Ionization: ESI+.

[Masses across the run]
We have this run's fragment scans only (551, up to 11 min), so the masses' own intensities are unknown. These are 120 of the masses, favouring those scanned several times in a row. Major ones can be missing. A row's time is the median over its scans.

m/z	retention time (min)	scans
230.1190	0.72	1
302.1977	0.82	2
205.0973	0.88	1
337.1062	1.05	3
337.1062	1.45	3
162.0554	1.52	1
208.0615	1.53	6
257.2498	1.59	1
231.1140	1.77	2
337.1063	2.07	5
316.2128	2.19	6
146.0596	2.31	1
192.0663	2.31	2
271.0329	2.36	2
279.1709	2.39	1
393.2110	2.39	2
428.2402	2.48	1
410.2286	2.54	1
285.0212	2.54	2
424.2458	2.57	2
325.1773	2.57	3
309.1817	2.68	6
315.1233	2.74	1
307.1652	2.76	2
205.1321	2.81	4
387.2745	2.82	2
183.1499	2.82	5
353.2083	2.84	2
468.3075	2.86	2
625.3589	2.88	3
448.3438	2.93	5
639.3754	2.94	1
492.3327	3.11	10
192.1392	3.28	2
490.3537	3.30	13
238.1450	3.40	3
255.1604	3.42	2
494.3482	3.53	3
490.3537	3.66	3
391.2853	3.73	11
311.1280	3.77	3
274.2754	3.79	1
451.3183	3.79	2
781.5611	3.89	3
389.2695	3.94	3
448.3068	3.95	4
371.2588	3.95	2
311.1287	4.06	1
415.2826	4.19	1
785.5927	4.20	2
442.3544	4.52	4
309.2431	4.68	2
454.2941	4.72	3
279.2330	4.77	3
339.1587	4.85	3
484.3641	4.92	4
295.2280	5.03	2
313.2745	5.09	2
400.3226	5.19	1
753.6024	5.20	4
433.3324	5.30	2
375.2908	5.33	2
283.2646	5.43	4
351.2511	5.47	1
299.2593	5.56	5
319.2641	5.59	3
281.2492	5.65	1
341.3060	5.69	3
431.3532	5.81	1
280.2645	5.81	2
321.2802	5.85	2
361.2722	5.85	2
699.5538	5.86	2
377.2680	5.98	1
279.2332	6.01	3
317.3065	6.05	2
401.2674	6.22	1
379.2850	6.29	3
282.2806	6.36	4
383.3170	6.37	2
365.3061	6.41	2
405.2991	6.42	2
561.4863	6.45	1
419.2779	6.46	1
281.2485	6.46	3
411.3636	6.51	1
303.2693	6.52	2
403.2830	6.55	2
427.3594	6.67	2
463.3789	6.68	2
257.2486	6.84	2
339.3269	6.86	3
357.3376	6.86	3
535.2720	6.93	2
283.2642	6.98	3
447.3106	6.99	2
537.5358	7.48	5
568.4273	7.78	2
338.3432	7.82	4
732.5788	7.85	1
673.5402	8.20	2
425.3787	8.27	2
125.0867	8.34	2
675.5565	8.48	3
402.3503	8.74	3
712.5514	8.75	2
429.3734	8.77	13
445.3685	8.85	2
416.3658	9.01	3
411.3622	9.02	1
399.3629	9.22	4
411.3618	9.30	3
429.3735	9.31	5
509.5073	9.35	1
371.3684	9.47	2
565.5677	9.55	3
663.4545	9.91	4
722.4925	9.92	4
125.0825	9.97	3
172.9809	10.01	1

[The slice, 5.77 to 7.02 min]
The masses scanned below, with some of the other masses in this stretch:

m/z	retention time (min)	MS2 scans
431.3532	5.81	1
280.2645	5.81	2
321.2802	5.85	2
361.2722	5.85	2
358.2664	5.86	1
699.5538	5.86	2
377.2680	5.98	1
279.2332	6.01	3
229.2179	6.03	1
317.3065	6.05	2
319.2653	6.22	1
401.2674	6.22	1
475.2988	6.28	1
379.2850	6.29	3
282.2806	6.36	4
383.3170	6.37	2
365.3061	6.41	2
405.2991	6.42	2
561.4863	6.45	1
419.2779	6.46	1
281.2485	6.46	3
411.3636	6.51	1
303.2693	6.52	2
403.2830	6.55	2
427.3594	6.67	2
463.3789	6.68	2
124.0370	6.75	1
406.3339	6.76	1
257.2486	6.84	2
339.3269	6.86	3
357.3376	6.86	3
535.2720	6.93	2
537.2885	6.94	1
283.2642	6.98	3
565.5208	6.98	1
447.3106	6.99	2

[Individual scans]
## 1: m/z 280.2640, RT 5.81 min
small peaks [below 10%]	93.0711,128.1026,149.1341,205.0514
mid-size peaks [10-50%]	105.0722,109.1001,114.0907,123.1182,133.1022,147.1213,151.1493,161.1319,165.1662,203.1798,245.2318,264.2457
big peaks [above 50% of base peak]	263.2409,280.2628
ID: Ion formula probably C18H34NO+.

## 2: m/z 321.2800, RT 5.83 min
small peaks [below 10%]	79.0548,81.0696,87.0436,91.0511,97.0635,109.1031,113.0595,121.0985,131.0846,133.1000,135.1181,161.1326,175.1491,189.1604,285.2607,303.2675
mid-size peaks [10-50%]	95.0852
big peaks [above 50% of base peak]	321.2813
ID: Precursor loses H2O to 303.2675. Candidate ion formulas, none certain: C21H37O2+ 0.89. If right, neutral C21H36O2, [M+H]+. Under C21H37O2+: peaks explained: 303.2675 C21H35O+, 175.1491 C13H19+, 161.1326 C12H17+, 133.1000 C10H13+, 131.0846 C10H11+, 113.0595 C6H9O2+, 95.0852 C7H11+, 87.0436 C4H7O2+, 81.0696 C6H9+, 79.0548 C6H7+. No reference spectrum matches.

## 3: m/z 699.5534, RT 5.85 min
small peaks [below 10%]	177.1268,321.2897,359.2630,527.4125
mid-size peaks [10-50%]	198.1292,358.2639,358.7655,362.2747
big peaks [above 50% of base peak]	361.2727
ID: Ion formula probably C42H76NaO6+.

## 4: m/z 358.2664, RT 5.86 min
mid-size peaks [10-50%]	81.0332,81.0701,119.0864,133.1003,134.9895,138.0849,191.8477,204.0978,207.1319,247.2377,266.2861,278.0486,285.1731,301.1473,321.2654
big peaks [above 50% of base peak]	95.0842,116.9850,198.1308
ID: Fragments with one fitting formula: 119.0864 C9H11+, 81.0701 C6H9+. No formula scored well. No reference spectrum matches.

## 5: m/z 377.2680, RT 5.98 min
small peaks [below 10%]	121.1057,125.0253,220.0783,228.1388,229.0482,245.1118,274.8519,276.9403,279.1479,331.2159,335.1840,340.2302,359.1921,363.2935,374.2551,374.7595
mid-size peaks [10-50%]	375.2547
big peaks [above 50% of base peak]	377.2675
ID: Ion formula probably C21H38NaO4+. Another ion of the same compound would help confirm this.

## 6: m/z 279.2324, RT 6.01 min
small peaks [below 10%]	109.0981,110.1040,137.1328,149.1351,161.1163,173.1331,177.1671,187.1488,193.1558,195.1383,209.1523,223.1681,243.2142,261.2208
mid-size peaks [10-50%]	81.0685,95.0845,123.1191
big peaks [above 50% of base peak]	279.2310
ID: The ion is C18H31O2+.

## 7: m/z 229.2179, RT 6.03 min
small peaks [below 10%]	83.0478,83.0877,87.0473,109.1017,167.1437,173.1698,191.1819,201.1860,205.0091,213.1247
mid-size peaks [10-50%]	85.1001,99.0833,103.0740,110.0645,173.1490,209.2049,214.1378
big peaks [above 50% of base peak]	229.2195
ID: Precursor loses C2H4 to 201.1860. No formula scored well. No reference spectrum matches.

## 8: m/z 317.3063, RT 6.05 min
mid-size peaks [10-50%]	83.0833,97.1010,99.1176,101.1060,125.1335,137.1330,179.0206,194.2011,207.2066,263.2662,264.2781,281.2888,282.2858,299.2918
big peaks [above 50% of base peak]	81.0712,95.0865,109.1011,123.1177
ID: Ion formula probably C19H41O3+.

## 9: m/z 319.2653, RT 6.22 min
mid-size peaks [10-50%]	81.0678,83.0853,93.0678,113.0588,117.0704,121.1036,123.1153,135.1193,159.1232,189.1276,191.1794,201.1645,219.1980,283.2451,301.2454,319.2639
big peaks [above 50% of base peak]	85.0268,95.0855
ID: Ion formula probably C21H35O2+. Some main peaks are unassigned, so the spectrum may be mixed.

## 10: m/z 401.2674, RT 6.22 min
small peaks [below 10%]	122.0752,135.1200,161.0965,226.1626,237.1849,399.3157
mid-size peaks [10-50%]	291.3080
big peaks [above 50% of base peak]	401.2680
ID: Ion formula probably C23H38NaO4+. Another ion of the same compound would help confirm this.

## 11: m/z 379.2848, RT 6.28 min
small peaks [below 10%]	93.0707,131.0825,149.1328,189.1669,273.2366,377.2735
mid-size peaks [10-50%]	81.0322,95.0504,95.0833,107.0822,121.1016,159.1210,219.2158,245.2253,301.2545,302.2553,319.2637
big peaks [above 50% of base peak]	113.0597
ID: Ion formula probably C23H39O4+. This scan alone may not settle the call.
Peak formulas, by exact mass: 93.0707 C7H9+; 113.0597 C6H9O2+; 121.1016 C9H13+; 149.1328 C11H17+; 245.2253 C18H29+; 319.2637 C21H35O2+ (loss of C2H4O2)
Candidates for C23H38O4 [M+H]+, with the chance of each: CC(=CC(=O)OC(CO)CO)CCC1C(C)=CCC2C(C)(C)CCCC12C: 0.10; C=C1CCC2C(C)(C)CCCC2(C)C1CCC(C)=CC(=O)OCC(O)CO: 0.03; something else: 0.87

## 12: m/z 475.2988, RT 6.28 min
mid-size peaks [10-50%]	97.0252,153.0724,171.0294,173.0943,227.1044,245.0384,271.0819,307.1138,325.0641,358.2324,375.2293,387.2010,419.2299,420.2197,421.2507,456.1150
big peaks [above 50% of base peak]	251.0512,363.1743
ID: The ion is C28H44O4P+. This scan alone may not settle the call.

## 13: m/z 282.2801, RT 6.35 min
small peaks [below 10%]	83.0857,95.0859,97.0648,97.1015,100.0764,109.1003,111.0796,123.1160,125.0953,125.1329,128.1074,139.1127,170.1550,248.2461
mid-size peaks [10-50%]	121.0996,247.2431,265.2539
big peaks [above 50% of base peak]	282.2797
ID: C18H36NO+; most likely C18H35NO as [M+H]+. No structure assigned.
Peak formulas, by exact mass: 83.0857 C6H11+; 95.0859 C7H11+; 97.0648 C6H9O+; 97.1015 C7H13+; 100.0764 C5H10NO+; 109.1003 C8H13+; 111.0796 C7H11O+; 123.1160 C9H15+; 125.0953 C8H13O+; 125.1329 C9H17+; 128.1074 C7H14NO+; 247.2431 C18H31+ (loss of H2O + NH3); 265.2539 C18H33O+ (loss of NH3); 282.2797 C18H36NO+ precursor

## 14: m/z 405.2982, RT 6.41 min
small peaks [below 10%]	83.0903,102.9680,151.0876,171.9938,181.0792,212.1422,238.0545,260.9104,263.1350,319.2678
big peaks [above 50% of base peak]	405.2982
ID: The ion is C23H42NaO4+. Another ion of the same compound would help confirm this.

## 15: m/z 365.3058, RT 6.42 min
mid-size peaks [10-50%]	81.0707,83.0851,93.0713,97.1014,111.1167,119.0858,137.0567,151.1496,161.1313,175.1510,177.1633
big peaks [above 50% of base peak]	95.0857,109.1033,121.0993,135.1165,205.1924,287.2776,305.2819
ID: The ion is C23H41O3+.

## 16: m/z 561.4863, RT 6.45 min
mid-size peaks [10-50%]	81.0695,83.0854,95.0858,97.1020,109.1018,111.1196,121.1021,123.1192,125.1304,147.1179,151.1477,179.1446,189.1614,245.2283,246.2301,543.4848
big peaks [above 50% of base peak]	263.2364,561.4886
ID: Ion formula probably C36H65O4+. Another ion of the same compound would help confirm this.

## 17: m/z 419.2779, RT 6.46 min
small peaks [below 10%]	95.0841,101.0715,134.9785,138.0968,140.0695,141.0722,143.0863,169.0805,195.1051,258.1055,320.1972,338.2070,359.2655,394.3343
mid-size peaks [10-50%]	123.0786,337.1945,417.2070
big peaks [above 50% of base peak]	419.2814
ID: Fragments with one fitting formula: 143.0863 C11H11+, 101.0715 C4H9N2O+. No formula scored well. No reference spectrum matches.

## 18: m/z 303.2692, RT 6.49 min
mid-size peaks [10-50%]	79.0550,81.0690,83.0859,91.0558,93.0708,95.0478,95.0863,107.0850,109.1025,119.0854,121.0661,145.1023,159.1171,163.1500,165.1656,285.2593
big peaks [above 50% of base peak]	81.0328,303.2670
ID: Ion formula probably C21H35O+.
Peak formulas, by exact mass: 79.0550 C6H7+; 81.0328 C5H5O+; 81.0690 C6H9+; 83.0859 C6H11+; 93.0708 C7H9+; 95.0863 C7H11+; 107.0850 C8H11+; 119.0854 C9H11+; 159.1171 C12H15+; 285.2593 C21H33+ (loss of H2O); 303.2670 C21H35O+ precursor
Candidates, with the chance of each: 2-[(8Z,11Z)-heptadeca-8,11-dienyl]furan, CCCCCC=CCC=CCCCCCCCc1ccco1 as [M+H]+: 0.11; CCCCCC(O)C=CCCCCCCCCCc1ccco1 as [M+H-H2O]+ (in silico): 0.04; CCCCCCC(O)CC=CCCCCCCCc1ccco1 as [M+H-H2O]+ (in silico): 0.03; something else: 0.82

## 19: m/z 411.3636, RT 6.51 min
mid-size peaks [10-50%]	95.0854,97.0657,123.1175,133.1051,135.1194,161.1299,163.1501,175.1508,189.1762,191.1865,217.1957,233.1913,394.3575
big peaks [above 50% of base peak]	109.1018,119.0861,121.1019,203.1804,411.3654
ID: Candidate ion formulas, none certain: C29H47O+ 0.64. Under C29H47O+: assigned ions: 233.1913 C16H25O+, 217.1957 C16H25+, 203.1804 C15H23+, 123.1175 C9H15+, 121.1019 C9H13+, 119.0861 C9H11+, 109.1018 C8H13+, 97.0657 C6H9O+, 95.0854 C7H11+. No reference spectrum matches.

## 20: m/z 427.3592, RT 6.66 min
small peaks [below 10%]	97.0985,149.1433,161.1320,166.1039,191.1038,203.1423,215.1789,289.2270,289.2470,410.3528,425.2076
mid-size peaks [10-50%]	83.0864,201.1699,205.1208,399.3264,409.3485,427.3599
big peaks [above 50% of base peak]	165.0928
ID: The ion is C29H47O2+. This scan alone may not settle the call. Some main peaks are unassigned, so the spectrum may be mixed.

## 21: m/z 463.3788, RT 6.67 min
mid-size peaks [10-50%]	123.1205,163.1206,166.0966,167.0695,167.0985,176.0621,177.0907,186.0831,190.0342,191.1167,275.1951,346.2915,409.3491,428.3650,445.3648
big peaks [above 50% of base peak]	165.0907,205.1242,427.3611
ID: The ion is C29H51O4+.

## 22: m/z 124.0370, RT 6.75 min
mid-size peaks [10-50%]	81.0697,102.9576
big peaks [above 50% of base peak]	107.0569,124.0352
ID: Ion formula probably C4H7NNaO2+. This scan alone may not settle the call.

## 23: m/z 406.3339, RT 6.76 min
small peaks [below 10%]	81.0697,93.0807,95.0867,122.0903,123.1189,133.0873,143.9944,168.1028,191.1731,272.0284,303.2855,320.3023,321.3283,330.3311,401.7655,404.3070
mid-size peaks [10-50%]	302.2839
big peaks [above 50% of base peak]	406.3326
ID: Ion formula probably C25H44NO3+. This scan alone may not settle the call.
Peak formulas, by exact mass: 81.0697 C6H9+; 168.1028 C9H14NO2+; 302.2839 C21H36N+; 406.3326 C25H44NO3+ precursor

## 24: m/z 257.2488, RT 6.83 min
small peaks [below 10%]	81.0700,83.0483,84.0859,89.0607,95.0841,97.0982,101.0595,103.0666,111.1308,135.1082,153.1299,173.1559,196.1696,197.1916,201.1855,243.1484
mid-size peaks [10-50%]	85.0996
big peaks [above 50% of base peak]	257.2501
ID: Precursor loses C4H8 to 201.1855. Fragments with one fitting formula: 89.0607 C4H9O2+. Often a marker: 89.0607 (polyethylene glycol unit); isomers are possible. No formula scored well. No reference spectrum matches.

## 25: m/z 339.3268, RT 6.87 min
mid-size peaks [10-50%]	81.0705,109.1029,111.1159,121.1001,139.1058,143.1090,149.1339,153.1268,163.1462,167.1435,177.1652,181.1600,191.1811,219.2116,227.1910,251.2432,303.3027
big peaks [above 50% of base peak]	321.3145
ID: The ion is C22H43O2+.

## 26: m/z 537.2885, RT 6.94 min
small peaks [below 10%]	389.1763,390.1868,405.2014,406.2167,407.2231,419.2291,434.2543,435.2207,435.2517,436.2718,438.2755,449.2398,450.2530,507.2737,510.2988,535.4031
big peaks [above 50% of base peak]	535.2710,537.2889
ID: The ion is C33H37N4O3+. This scan alone may not settle the call.

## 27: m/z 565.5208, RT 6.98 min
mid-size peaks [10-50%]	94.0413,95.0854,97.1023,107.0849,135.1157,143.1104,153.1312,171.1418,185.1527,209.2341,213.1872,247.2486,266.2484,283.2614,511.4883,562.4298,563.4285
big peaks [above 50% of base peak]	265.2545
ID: Ion formula probably C36H69O4+.

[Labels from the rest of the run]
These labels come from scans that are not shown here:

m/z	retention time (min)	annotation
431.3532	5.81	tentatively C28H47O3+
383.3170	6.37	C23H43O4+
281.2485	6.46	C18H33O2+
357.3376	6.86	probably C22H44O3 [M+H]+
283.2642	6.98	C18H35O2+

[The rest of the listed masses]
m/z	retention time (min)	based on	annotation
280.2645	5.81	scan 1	tentatively C18H34NO+
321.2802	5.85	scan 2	unlabelled
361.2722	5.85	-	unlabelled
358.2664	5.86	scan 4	unlabelled
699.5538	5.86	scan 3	tentatively C42H76NaO6+
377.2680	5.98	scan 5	tentatively C21H38NaO4+
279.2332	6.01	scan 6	probably C18H31O2+
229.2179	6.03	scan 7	unlabelled
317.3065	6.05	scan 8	tentatively C19H41O3+
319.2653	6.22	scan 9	tentatively C21H35O2+ (the spectrum may be mixed)
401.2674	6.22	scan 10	tentatively C23H38NaO4+
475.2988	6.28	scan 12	probably C28H44O4P+
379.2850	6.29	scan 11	tentatively C23H39O4+
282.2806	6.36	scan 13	probably C18H35NO [M+H]+
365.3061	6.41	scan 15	probably C23H41O3+
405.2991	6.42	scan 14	probably C23H42NaO4+
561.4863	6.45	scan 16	tentatively C36H65O4+
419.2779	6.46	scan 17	unlabelled
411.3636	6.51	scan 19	unlabelled
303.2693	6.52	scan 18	tentatively C21H35O+
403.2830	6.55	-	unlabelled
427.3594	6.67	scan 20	probably C29H47O2+ (the spectrum may be mixed)
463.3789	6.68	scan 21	probably C29H51O4+
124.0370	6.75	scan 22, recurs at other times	tentatively C4H7NNaO2+ (perhaps background, or a peak's tail)
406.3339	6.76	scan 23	tentatively C25H44NO3+
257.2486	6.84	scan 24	unlabelled
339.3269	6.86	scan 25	probably C22H43O2+
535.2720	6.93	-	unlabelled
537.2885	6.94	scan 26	probably C33H37N4O3+
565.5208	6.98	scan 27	tentatively C36H69O4+
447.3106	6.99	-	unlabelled